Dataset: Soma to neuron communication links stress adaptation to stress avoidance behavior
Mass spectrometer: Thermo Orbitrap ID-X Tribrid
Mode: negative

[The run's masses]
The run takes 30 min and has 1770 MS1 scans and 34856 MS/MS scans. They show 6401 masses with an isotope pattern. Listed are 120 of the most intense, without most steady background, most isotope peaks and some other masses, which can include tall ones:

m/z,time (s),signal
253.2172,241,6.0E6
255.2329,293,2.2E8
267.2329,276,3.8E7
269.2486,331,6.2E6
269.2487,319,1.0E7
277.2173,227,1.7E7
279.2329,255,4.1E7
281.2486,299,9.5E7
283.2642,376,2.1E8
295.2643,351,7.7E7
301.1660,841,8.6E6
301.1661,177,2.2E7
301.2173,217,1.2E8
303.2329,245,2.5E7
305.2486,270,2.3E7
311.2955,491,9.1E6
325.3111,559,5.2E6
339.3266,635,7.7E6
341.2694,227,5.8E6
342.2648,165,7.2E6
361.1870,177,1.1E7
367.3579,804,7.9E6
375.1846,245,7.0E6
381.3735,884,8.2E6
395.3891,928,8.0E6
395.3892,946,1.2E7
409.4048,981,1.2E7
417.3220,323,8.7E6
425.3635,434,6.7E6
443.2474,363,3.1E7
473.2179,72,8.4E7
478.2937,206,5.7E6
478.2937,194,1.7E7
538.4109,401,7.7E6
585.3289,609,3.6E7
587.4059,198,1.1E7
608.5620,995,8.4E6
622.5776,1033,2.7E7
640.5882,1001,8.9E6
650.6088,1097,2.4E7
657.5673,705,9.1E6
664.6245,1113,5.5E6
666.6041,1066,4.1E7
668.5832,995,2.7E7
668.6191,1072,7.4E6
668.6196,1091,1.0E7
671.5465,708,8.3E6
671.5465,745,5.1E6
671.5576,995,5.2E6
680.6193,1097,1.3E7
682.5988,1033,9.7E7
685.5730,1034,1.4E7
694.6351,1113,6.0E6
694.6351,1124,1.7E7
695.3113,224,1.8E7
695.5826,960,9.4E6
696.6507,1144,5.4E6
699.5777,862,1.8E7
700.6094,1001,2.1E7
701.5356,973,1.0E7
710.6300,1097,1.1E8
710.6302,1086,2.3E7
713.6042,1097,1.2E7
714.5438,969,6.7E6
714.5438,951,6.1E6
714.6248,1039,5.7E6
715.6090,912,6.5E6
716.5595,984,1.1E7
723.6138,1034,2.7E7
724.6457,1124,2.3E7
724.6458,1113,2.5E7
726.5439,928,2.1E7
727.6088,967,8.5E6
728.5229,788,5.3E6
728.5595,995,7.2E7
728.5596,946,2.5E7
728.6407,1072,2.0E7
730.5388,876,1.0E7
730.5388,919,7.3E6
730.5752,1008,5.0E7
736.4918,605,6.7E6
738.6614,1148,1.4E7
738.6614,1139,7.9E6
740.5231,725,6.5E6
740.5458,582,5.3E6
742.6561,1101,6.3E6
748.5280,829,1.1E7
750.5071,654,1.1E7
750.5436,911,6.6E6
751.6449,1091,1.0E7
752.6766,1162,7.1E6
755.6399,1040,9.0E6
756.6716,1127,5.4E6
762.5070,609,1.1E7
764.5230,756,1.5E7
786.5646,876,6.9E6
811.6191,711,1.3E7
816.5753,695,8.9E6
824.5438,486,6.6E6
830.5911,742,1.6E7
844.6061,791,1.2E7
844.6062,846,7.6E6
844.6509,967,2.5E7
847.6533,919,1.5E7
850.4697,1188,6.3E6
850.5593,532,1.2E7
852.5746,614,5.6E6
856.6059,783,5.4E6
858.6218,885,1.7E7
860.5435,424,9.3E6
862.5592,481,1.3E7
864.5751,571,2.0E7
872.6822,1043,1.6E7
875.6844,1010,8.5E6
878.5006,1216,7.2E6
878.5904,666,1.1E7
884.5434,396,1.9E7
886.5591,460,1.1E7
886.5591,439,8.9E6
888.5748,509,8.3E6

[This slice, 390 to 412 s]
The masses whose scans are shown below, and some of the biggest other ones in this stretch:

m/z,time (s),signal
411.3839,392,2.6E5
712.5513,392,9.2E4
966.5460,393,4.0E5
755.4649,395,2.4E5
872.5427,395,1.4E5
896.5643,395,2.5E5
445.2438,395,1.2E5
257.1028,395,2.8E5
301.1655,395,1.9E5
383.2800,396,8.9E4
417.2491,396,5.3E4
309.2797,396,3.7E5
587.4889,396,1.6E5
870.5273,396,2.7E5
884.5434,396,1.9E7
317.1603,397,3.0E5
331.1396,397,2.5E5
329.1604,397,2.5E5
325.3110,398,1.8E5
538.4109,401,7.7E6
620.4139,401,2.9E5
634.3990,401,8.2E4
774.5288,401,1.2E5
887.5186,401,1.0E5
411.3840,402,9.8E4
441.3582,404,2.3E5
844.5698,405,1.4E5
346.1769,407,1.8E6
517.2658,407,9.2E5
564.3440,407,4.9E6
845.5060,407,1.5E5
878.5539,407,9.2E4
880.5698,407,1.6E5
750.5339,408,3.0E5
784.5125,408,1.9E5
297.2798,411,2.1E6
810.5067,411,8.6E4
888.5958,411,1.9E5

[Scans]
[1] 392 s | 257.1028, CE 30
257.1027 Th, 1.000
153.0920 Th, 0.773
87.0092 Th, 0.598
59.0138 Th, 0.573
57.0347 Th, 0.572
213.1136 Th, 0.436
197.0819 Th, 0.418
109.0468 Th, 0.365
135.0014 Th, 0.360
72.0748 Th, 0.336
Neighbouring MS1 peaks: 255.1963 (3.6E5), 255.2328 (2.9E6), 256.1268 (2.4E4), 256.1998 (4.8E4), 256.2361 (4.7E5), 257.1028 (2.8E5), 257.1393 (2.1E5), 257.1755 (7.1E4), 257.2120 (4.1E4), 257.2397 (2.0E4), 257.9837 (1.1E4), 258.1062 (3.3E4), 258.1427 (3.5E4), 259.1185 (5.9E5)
The ion is C12H17O6-.
Annotated peaks: m/z 257.1027 C12H17O6- (precursor); m/z 213.1136 C11H17O4- (loss of CO2); m/z 197.0819 C10H13O4- (loss of C2H4O2); m/z 153.0920 C9H13O2-; m/z 87.0092 C3H3O3-; m/z 59.0138 C2H3O2-; m/z 57.0347 C3H5O-

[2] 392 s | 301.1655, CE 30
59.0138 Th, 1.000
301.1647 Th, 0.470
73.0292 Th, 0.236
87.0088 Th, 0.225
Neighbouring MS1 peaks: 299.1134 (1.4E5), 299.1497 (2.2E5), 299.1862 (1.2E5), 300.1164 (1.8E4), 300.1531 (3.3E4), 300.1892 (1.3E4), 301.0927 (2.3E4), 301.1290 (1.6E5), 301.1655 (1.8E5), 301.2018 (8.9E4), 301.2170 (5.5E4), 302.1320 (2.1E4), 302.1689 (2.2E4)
The ion is C15H25O6-.
Annotated peaks: m/z 301.1647 C15H25O6- (precursor); m/z 87.0088 C3H3O3-; m/z 73.0292 C3H5O2-; m/z 59.0138 C2H3O2-

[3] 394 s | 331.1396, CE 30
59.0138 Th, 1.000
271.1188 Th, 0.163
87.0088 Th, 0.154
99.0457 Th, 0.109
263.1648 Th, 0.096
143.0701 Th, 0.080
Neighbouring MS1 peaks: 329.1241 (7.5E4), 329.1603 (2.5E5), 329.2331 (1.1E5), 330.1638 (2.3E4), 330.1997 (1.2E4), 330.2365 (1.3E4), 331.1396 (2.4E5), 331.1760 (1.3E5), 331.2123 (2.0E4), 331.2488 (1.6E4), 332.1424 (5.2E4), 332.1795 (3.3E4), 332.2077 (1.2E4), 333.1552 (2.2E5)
The ion is C15H23O8-.
Annotated peaks: m/z 271.1188 C13H19O6- (loss of C2H4O2); m/z 99.0457 C5H7O2-; m/z 87.0088 C3H3O3-; m/z 59.0138 C2H3O2-

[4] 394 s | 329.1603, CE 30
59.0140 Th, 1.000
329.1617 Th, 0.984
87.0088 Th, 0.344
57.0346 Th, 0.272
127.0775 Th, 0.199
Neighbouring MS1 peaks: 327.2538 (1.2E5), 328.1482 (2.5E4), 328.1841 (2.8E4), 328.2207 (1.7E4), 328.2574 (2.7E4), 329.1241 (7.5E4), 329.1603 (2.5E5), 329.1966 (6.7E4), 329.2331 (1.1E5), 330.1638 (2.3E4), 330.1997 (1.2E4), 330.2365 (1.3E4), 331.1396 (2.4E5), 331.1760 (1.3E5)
The ion is C16H25O7-.
Annotated peaks: m/z 329.1617 C16H25O7- (precursor); m/z 127.0775 C7H11O2-; m/z 87.0088 C3H3O3-; m/z 59.0140 C2H3O2-; m/z 57.0346 C3H5O-

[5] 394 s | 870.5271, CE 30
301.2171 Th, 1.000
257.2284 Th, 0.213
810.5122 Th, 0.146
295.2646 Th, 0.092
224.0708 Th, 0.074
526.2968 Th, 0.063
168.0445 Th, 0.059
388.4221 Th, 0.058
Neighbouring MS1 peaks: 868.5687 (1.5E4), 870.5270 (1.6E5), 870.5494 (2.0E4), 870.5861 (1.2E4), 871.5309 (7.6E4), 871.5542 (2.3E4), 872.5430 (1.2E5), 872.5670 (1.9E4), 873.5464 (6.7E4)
Level 3: PC 20:5_20:5 | C48H76NO8P | [M+HCOO]-.
Annotated peaks: m/z 301.2171 C20H29O2-; m/z 295.2646 C19H35O2-; m/z 257.2284 C19H29-; m/z 224.0708 C14H10NO2-; m/z 168.0445 C11H6NO-

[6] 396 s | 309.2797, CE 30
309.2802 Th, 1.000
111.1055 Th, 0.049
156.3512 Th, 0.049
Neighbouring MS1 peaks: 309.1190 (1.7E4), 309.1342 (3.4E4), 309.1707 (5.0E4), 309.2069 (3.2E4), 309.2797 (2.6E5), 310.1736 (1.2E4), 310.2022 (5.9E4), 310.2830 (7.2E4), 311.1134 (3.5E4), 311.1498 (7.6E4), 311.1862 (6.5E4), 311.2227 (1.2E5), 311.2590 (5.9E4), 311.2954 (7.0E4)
Tentative composition C20H37O2-. This scan alone may not settle the call.

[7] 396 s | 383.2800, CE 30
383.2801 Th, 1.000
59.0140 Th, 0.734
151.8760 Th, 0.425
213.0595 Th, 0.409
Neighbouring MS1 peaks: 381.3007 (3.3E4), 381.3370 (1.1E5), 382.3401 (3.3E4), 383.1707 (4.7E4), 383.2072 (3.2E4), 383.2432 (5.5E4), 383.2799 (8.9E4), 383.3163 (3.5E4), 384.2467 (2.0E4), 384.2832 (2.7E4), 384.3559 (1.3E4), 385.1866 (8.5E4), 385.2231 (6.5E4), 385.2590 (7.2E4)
Tentative composition C22H39O5-. The spectrum may be mixed.

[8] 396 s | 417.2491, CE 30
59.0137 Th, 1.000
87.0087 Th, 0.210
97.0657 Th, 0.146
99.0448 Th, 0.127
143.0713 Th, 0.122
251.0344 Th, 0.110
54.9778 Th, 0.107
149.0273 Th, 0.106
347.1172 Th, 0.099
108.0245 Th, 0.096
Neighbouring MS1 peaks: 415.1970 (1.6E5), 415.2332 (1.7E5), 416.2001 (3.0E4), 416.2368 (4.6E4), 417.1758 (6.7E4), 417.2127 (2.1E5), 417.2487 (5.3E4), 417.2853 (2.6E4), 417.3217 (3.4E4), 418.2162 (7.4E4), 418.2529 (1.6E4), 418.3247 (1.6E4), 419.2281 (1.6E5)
Tentative composition C21H37O8-. The spectrum may be mixed.
Annotated peaks: m/z 143.0713 C7H11O3-; m/z 99.0448 C5H7O2-; m/z 97.0657 C6H9O-; m/z 87.0087 C3H3O3-; m/z 59.0137 C2H3O2-

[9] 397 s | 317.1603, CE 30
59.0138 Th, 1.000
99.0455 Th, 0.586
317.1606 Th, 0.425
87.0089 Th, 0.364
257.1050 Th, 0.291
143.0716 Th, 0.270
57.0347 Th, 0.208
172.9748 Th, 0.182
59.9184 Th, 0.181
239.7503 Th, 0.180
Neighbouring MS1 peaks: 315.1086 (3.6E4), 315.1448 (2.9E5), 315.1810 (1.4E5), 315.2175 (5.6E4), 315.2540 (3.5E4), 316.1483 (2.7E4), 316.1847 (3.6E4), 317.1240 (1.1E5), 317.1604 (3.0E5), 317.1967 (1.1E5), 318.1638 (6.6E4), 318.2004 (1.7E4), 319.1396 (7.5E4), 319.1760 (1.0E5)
The ion is C15H25O7-.
Annotated peaks: m/z 317.1606 C15H25O7- (precursor); m/z 143.0716 C7H11O3-; m/z 99.0455 C5H7O2-; m/z 87.0089 C3H3O3-; m/z 59.0138 C2H3O2-; m/z 57.0347 C3H5O-

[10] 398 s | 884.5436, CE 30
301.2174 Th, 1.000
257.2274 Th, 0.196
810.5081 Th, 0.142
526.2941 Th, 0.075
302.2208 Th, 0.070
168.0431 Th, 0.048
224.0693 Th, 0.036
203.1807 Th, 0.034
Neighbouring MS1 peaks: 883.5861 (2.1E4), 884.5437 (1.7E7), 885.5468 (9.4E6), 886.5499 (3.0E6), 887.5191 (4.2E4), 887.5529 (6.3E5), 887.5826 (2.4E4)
Fragments are those of a phosphatidylcholine. Mass fits PC 20:5_20:5, C48H76NO8P, as [M+CH3COO]-. Chain lengths come from the fragments; sn-positions and double-bond positions are open.
Annotated peaks: m/z 810.5081 C47H73NO8P- (loss of C3H6O2); m/z 526.2941 C27H45NO7P-; m/z 301.2174 C20H29O2-; m/z 257.2274 C19H29-; m/z 168.0431 C4H11NO4P-

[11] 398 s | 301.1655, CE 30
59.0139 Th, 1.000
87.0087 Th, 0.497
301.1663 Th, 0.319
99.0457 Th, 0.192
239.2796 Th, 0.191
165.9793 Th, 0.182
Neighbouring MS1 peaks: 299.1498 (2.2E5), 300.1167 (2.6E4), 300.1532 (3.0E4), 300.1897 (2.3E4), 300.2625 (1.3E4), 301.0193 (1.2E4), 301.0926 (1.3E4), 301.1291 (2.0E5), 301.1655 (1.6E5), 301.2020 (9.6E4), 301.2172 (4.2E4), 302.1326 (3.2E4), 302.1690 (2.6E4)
The ion is C15H25O6-.
Annotated peaks: m/z 301.1663 C15H25O6- (precursor); m/z 99.0457 C5H7O2-; m/z 87.0087 C3H3O3-; m/z 59.0139 C2H3O2-

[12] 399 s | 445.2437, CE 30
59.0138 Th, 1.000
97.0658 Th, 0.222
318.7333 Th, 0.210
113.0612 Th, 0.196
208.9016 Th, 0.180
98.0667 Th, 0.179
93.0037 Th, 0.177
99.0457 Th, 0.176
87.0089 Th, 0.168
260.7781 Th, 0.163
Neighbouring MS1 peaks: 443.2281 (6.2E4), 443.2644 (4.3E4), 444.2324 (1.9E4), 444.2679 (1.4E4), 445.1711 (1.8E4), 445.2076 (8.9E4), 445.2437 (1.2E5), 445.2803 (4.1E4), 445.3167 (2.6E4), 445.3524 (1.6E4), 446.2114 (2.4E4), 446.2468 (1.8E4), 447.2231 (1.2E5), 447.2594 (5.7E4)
The ion is C22H37O9-.
Annotated peaks: m/z 113.0612 C6H9O2-; m/z 99.0457 C5H7O2-; m/z 97.0658 C6H9O-; m/z 87.0089 C3H3O3-; m/z 59.0138 C2H3O2-

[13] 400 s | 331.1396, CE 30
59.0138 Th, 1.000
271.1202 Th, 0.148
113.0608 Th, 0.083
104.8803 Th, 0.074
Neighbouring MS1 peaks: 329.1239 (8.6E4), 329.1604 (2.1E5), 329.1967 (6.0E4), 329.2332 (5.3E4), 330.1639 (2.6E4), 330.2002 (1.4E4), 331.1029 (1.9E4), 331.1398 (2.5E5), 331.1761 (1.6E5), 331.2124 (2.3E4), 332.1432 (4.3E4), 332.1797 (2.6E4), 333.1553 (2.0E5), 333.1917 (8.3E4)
The ion is C15H23O8-.
Annotated peaks: m/z 113.0608 C6H9O2-; m/z 59.0138 C2H3O2-

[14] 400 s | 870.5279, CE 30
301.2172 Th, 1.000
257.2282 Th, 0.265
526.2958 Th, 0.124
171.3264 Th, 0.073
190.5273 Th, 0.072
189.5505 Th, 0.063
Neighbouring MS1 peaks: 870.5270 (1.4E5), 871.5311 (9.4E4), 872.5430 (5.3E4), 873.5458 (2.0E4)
Comes out with scan 10, and together they fit one molecule, C48H76NO8P, as [M+CH3COO]- there and [M+HCOO]- here. Likely the lipid PC 40:10 (C48H76NO8P, [M+HCOO]-).
Annotated peaks: m/z 301.2172 C20H29O2-; m/z 257.2282 C19H29-

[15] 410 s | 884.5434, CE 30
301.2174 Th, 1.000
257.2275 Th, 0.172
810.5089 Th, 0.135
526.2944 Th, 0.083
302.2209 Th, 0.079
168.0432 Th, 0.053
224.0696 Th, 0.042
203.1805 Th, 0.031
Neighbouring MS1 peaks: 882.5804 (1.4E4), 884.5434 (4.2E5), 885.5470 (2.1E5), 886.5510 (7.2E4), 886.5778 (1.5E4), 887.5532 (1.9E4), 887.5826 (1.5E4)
The fragments point to phosphatidylcholine: PC 20:5_20:5, C48H76NO8P, [M+CH3COO]-.
Annotated peaks: m/z 810.5089 C47H73NO8P- (loss of C3H6O2); m/z 526.2944 C27H45NO7P-; m/z 301.2174 C20H29O2-; m/z 257.2275 C19H29-; m/z 224.0696 C7H15NO5P-; m/z 168.0432 C4H11NO4P-

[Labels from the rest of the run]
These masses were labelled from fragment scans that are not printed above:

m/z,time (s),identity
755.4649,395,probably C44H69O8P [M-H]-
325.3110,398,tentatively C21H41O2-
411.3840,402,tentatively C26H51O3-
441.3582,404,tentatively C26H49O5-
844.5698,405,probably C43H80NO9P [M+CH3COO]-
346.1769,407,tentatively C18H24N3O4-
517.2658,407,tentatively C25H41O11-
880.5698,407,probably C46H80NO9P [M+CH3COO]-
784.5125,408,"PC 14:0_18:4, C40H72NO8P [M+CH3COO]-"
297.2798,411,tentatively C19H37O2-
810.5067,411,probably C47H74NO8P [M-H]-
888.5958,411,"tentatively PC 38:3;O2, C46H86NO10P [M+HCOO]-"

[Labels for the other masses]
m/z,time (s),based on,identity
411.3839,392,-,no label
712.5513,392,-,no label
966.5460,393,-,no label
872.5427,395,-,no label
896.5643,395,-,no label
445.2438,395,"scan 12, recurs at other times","C22H37O9- (perhaps background, or a peak's tail)"
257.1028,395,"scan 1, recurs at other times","C12H17O6- (perhaps background, or a peak's tail)"
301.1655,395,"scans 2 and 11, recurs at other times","C15H25O6- (perhaps background, or a peak's tail)"
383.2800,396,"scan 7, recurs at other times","tentatively C22H39O5- (the spectrum may be mixed) (perhaps background, or a peak's tail)"
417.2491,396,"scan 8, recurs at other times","tentatively C21H37O8- (the spectrum may be mixed) (perhaps background, or a peak's tail)"
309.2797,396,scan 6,tentatively C20H37O2-
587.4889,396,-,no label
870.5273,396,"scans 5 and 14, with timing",probably [M+HCOO]- of the molecule that gives 884.5434 (PC 20:5_20:5)
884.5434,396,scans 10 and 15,"PC 20:5_20:5, C48H76NO8P [M+CH3COO]-"
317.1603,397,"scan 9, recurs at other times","C15H25O7- (perhaps background, or a peak's tail)"
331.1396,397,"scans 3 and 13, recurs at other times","C15H23O8- (perhaps background, or a peak's tail)"
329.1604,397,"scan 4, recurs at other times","C16H25O7- (perhaps background, or a peak's tail)"
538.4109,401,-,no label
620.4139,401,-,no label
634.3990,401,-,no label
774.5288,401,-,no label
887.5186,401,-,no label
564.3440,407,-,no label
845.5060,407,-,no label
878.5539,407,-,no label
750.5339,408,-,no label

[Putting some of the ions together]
- At 396 s, 2 masses probably come from one molecule, PC 20:5_20:5 (C48H76NO8P): 884.5434 [M+CH3COO]- and 870.5273 [M+HCOO]-.